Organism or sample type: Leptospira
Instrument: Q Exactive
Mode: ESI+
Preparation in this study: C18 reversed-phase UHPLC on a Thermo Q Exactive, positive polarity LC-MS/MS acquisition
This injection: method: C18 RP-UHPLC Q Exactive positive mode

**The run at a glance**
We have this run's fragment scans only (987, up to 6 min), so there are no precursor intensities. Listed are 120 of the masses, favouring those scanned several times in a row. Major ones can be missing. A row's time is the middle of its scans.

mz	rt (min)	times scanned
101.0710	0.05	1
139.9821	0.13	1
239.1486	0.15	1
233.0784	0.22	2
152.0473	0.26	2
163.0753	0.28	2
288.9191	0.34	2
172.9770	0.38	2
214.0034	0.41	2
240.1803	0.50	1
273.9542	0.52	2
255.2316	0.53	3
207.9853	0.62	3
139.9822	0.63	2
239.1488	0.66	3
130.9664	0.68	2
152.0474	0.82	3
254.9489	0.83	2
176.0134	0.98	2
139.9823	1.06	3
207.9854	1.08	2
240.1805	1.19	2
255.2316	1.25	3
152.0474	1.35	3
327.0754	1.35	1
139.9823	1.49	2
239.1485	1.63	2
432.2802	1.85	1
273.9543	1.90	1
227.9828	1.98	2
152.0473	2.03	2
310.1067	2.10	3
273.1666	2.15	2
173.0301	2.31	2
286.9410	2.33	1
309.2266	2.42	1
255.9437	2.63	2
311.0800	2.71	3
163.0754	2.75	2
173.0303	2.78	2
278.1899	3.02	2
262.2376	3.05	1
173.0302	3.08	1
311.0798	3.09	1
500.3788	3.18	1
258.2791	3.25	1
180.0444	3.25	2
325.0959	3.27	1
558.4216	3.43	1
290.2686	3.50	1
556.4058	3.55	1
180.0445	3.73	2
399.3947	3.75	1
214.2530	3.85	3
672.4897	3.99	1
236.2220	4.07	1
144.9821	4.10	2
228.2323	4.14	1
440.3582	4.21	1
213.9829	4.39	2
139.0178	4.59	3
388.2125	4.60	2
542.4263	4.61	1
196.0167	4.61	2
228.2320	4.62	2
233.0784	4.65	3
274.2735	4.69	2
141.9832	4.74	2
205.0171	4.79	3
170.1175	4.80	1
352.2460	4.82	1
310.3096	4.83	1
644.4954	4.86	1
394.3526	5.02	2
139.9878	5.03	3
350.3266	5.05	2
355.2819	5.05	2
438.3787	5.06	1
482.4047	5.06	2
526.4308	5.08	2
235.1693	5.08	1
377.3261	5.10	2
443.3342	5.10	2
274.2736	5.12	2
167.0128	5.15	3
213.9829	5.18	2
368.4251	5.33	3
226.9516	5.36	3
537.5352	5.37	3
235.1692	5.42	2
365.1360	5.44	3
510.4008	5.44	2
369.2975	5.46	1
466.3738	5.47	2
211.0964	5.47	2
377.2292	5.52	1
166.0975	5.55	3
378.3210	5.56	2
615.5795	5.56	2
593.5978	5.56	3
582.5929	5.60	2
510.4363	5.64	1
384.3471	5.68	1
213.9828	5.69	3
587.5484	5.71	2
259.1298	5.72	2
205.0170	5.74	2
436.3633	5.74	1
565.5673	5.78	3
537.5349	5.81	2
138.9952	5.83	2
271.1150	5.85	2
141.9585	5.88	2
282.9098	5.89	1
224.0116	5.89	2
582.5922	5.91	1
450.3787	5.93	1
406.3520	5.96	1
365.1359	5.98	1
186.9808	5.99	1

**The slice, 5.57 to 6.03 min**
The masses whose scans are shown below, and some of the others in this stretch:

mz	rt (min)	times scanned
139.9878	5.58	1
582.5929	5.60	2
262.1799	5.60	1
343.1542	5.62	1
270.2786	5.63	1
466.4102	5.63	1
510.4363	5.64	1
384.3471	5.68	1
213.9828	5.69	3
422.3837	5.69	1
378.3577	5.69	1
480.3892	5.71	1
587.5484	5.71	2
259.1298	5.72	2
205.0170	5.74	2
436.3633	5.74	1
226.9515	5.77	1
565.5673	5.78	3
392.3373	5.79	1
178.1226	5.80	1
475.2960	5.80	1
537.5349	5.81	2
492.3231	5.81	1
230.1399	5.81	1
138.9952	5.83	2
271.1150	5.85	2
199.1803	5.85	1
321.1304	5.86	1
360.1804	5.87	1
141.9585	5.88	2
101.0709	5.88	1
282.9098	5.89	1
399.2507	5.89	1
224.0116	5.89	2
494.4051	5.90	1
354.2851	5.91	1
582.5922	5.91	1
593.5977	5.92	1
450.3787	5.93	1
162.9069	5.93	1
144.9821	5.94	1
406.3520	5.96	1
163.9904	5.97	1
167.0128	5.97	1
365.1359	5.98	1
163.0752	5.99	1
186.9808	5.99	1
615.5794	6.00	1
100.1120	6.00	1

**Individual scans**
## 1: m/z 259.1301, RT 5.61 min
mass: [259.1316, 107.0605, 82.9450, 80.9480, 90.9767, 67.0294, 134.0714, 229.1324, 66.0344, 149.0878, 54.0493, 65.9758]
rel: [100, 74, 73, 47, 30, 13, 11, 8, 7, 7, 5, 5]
No annotation.

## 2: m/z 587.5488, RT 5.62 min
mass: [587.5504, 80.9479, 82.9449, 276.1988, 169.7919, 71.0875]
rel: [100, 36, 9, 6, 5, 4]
Composition C36H72N2NaO2+; not identified further. Another ion of the same compound would help confirm this.

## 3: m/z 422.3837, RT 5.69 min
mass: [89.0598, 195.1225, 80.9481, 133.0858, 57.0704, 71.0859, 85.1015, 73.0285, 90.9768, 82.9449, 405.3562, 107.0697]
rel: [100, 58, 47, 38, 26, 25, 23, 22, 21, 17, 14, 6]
[M+NH4]+ of C23H48O5; a weak lead is 2-[2-[2-(2-pentadecoxyethoxy)ethoxy]ethoxy]ethanol, CCCCCCCCCCCCCCCOCCOCCOCCOCCO or something close to it. Likely class: Organooxygen compounds.
Peak assignments: 405.3562 C23H49O5+; 195.1225 C8H19O5+; 107.0697 C4H11O3+; 85.1015 C6H13+; 73.0285 C3H5O2+; 71.0859 C5H11+; 57.0704 C4H9+

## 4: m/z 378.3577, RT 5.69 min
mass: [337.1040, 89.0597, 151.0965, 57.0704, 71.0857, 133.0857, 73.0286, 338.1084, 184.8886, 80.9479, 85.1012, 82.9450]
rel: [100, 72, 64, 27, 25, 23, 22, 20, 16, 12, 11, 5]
Composition C21H48NO4+; not identified further. Likely class: Organooxygen compounds.
Peak assignments: 151.0965 C6H15O4+; 85.1012 C6H13+; 73.0286 C3H5O2+; 71.0857 C5H11+; 57.0704 C4H9+

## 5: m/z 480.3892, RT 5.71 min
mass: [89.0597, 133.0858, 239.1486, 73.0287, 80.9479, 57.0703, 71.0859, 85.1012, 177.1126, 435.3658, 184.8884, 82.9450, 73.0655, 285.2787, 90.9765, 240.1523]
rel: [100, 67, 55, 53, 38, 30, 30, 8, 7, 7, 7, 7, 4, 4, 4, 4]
Ion C25H54NO7+, likely [M+NH4]+ of C25H50O7; structure open. Likely class: Carboxylic acids and derivatives.
Peak assignments: 435.3658 C24H51O6+; 285.2787 C18H37O2+; 239.1486 C10H23O6+; 85.1012 C6H13+; 73.0655 C4H9O+; 73.0287 C3H5O2+; 71.0859 C5H11+; 57.0703 C4H9+
Chance of each structure for C25H50O7 [M+NH4]+: CCCCCCCCCCCCCCOCCOCCOCCOCCOCCOC=O (in silico) (0.11); CCCCCCCCCCCCCOCCOCCOCCOCCOCCOC(C)=O (0.05); none of these (0.84)

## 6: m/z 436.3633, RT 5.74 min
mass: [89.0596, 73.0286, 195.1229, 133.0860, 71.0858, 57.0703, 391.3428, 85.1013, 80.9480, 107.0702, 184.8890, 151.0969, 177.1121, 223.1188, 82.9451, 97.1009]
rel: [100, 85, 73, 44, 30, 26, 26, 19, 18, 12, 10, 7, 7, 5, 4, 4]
Ion C23H50NO6+, likely [M+NH4]+ of C23H46O6; structure open. Likely class: Carboxylic acids and derivatives.
Peak assignments: 391.3428 C22H47O5+; 223.1188 C9H19O6+; 195.1229 C8H19O5+; 151.0969 C6H15O4+; 107.0702 C4H11O3+; 97.1009 C7H13+; 85.1013 C6H13+; 73.0286 C3H5O2+; 71.0858 C5H11+; 57.0703 C4H9+
Chance of each structure for C23H46O6 [M+NH4]+: CCCCCCCCCCCCCCOCCOCCOCCOCCOC=O (in silico) (0.21); none of these (0.79)

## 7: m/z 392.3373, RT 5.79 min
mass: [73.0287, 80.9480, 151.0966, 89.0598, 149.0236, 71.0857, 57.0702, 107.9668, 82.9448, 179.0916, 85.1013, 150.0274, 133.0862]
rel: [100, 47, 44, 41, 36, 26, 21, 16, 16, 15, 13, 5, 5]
Ion C21H46NO5+, likely [M+NH4]+ of C21H42O5; structure open.
Peak assignments: 179.0916 C7H15O5+; 151.0966 C6H15O4+; 85.1013 C6H13+; 73.0287 C3H5O2+; 71.0857 C5H11+; 57.0702 C4H9+
Chance of each structure for C21H42O5 [M+NH4]+: CCCCCCCCCCCCCCOCCOCCOCCOC=O (in silico) (0.19); none of these (0.81)

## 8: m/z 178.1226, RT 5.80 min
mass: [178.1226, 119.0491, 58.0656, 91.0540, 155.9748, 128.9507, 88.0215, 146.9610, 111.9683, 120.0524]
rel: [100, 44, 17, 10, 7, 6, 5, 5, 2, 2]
Ion formula probably C11H16NO+. This spectrum alone may not be enough to confirm it.
Peak assignments: 178.1226 C11H16NO+ precursor; 119.0491 C8H7O+; 91.0540 C7H7+; 58.0656 C3H8N+
Chance of each structure for C11H16NO [M]+: (2-formylphenyl)methyl-trimethylazanium, C[N+](C)(C)Cc1ccccc1C=O (0.19); trimethyl(phenacyl)azanium, C[N+](C)(C)CC(=O)c1ccccc1 (0.09); (3-formylphenyl)methyl-trimethylazanium, C[N+](C)(C)Cc1cccc(C=O)c1 (0.07); (4-formylphenyl)methyl-trimethylazanium, C[N+](C)(C)Cc1ccc(C=O)cc1 (0.05); none of these (0.60)

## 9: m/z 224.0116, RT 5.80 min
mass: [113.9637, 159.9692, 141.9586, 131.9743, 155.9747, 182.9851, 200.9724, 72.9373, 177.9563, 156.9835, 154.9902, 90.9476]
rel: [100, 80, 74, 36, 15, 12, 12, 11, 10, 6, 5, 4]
Reads as inorganic or metal-containing ion.

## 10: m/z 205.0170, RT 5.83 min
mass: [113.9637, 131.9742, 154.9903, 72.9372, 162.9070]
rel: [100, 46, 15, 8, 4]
Reads as inorganic or metal-containing ion.

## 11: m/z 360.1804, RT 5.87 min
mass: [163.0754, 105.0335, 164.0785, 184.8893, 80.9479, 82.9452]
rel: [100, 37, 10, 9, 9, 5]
Ion formula probably C20H26NO5+. Another ion of the same compound would help confirm this.
Peak assignments: 163.0754 C10H11O2+; 105.0335 C7H5O+

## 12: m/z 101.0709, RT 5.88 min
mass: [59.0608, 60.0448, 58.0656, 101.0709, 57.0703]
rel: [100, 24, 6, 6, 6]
Ion C4H9N2O+, likely [M+H]+ of C4H8N2O; structure open. Likely class: Carboxylic acids and derivatives.
Peak assignments: 101.0709 C4H9N2O+ precursor; 60.0448 C2H6NO+; 59.0608 C2H7N2+; 58.0656 C3H8N+
Chance of each structure for C4H8N2O [M+H]+: N-(1-aminoethylidene)acetamide, CC(=O)N=C(C)N (0.20); N-(methyliminomethyl)acetamide, CN=CNC(C)=O (0.05); none of these (0.75)

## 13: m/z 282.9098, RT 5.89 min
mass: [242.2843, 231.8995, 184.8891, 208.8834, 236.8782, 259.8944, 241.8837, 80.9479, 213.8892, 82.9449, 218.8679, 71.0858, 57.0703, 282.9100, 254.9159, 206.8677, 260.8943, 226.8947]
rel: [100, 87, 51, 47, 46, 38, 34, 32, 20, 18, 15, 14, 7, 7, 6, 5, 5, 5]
Reads as inorganic or metal-containing ion.

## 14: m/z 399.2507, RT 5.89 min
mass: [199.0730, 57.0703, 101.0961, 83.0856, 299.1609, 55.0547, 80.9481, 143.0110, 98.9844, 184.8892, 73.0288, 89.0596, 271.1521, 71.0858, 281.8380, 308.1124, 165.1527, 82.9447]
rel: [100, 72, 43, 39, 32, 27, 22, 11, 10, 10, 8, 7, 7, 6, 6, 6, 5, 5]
[M+H]+ of C18H39O7P: Tri(butoxyethyl)phosphate, CCCCOCCOP(=O)(OCCOCCCC)OCCOCCCC, or an isomer much like it. Likely class: Organic phosphoric acids and derivatives.
Peak assignments: 299.1609 C12H28O6P+; 199.0730 C6H16O5P+; 143.0110 C2H8O5P+; 101.0961 C6H13O+; 98.9844 H4O4P+; 89.0596 C4H9O2+; 83.0856 C6H11+; 73.0288 C3H5O2+; 71.0858 C5H11+; 57.0703 C4H9+; 55.0547 C4H7+
Chance of each structure for C18H39O7P [M+H]+: Tri(butoxyethyl)phosphate, CCCCOCCOP(=O)(OCCOCCCC)OCCOCCCC (0.47); none of these (0.53)

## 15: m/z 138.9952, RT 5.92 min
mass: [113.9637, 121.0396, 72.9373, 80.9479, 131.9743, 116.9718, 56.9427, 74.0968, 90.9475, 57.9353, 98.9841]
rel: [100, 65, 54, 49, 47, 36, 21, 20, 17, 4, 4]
Reads as inorganic or metal-containing ion.

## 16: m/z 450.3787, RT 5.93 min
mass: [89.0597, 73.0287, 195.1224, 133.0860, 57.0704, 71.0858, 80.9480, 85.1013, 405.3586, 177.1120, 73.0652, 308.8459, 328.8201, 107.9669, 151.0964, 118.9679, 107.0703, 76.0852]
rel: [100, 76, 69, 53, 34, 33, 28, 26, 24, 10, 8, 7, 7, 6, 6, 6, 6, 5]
Ion C24H52NO6+, likely [M+NH4]+ of C24H48O6; structure open. Likely class: Carboxylic acids and derivatives.
Peak assignments: 405.3586 C23H49O5+; 195.1224 C8H19O5+; 151.0964 C6H15O4+; 107.0703 C4H11O3+; 85.1013 C6H13+; 73.0652 C4H9O+; 73.0287 C3H5O2+; 71.0858 C5H11+; 57.0704 C4H9+
Chance of each structure for C24H48O6 [M+NH4]+: CCCCCCCCCCCCCCCOCCOCCOCCOCCOC=O (in silico) (0.20); none of these (0.80)

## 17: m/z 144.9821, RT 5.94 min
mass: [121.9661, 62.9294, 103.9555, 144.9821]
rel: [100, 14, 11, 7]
Reads as inorganic or metal-containing ion.

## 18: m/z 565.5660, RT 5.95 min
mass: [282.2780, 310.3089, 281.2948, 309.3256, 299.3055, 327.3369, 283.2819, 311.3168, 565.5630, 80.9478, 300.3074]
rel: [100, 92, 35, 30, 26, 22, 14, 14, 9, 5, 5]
Likely N-[2-(hexadecanoylamino)ethyl]octadecanamide, CCCCCCCCCCCCCCCCCC(=O)NCCNC(=O)CCCCCCCCCCCCCCC or a close isomer (C36H72N2O2, [M+H]+). Likely class: Fatty Acyls.
Peak assignments: 565.5630 C36H73N2O2+ precursor; 327.3369 C20H43N2O+; 310.3089 C20H40NO+; 309.3256 C20H41N2+; 299.3055 C18H39N2O+; 282.2780 C18H36NO+; 281.2948 C18H37N2+

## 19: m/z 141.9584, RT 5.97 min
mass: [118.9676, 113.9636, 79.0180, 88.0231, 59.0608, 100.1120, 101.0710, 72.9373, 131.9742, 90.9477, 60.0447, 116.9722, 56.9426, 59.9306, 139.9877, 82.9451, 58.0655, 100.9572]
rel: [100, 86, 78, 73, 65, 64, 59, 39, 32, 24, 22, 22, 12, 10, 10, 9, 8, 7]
Mass differences fit CO to 113.9636.

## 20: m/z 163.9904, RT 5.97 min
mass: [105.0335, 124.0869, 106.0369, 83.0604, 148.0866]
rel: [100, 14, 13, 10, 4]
Unassigned.

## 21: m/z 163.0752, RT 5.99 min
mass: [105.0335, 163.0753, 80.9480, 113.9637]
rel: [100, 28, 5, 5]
Ion C10H11O2+, likely [M+H]+ of C10H10O2; structure open.
Peak assignments: 163.0753 C10H11O2+ precursor; 105.0335 C7H5O+

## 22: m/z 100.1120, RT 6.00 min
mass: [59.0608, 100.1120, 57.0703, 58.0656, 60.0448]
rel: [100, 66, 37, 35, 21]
Ion C6H14N+, likely [M+H]+ of C6H13N; structure open.

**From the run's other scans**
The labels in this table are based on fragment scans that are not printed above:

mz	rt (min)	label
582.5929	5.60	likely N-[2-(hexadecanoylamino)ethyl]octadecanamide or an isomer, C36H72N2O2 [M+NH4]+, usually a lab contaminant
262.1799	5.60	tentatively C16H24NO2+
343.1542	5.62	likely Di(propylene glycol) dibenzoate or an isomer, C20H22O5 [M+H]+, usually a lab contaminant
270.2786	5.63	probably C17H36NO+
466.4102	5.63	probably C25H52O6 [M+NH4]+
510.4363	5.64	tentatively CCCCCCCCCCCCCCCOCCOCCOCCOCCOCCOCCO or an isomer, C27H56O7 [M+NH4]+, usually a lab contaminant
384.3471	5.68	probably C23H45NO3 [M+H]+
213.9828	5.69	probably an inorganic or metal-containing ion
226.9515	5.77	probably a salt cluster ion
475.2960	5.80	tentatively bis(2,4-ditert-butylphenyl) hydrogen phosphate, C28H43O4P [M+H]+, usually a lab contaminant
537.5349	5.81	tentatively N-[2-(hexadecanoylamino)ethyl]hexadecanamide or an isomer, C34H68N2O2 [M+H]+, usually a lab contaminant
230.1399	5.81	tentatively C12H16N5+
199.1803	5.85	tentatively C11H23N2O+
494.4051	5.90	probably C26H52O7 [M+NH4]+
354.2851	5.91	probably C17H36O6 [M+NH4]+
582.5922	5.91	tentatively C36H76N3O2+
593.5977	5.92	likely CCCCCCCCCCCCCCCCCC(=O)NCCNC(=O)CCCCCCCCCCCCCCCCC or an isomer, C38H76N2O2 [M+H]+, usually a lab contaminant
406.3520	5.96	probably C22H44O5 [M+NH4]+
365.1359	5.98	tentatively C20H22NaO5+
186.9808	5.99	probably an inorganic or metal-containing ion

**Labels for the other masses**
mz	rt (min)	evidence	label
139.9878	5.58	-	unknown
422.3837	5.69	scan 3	tentatively 2-[2-[2-(2-pentadecoxyethoxy)ethoxy]ethoxy]ethanol or an isomer, C23H48O5 [M+NH4]+, usually a lab contaminant
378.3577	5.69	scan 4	C21H48NO4+
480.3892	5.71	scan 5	probably C25H50O7 [M+NH4]+
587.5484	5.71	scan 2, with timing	probably [M+Na]+ of the molecule that gives 565.5673 (likely N-[2-(hexadecanoylamino)ethyl]octadecanamide or an isomer), usually a lab contaminant
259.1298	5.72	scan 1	unknown
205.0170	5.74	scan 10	probably an inorganic or metal-containing ion
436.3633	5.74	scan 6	probably C23H46O6 [M+NH4]+
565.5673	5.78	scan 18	likely N-[2-(hexadecanoylamino)ethyl]octadecanamide or an isomer, C36H72N2O2 [M+H]+, usually a lab contaminant
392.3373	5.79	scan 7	probably C21H42O5 [M+NH4]+
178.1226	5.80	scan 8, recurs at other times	tentatively C11H16NO+ (perhaps background, or a peak's tail)
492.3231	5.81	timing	probably [M+NH4]+ of the molecule that gives 475.2960 (C28H43O4P), usually a lab contaminant
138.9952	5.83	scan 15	probably an inorganic or metal-containing ion
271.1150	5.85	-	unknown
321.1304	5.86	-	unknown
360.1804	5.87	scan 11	tentatively C20H26NO5+
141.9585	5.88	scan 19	unknown
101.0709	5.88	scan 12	probably C4H8N2O [M+H]+
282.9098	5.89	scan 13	probably an inorganic or metal-containing ion
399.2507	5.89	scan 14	Tri(butoxyethyl)phosphate or an isomer, C18H39O7P [M+H]+, usually a lab contaminant
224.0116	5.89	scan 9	probably an inorganic or metal-containing ion
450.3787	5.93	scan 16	probably C24H48O6 [M+NH4]+
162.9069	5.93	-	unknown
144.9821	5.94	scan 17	probably an inorganic or metal-containing ion
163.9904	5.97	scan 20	unknown
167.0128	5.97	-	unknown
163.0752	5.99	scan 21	probably C10H10O2 [M+H]+
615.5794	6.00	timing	probably [M+Na]+ of the molecule that gives 593.5977 (C38H76N2O2), usually a lab contaminant
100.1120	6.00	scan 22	probably C6H13N [M+H]+

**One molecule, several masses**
- At 5.78 min, 2 masses probably come from one molecule, likely N-[2-(hexadecanoylamino)ethyl]octadecanamide or an isomer (C36H72N2O2), usually a lab contaminant: 565.5673 [M+H]+ and 587.5484 [M+Na]+.
- At 5.80 min, 2 masses probably come from one molecule, tentatively bis(2,4-ditert-butylphenyl) hydrogen phosphate (C28H43O4P), usually a lab contaminant: 475.2960 [M+H]+ and 492.3231 [M+NH4]+.
- At 5.92 min, 2 masses probably come from one molecule, likely CCCCCCCCCCCCCCCCCC(=O)NCCNC(=O)CCCCCCCCCCCCCCCCC or an isomer (C38H76N2O2), usually a lab contaminant: 593.5977 [M+H]+ and 615.5794 [M+Na]+.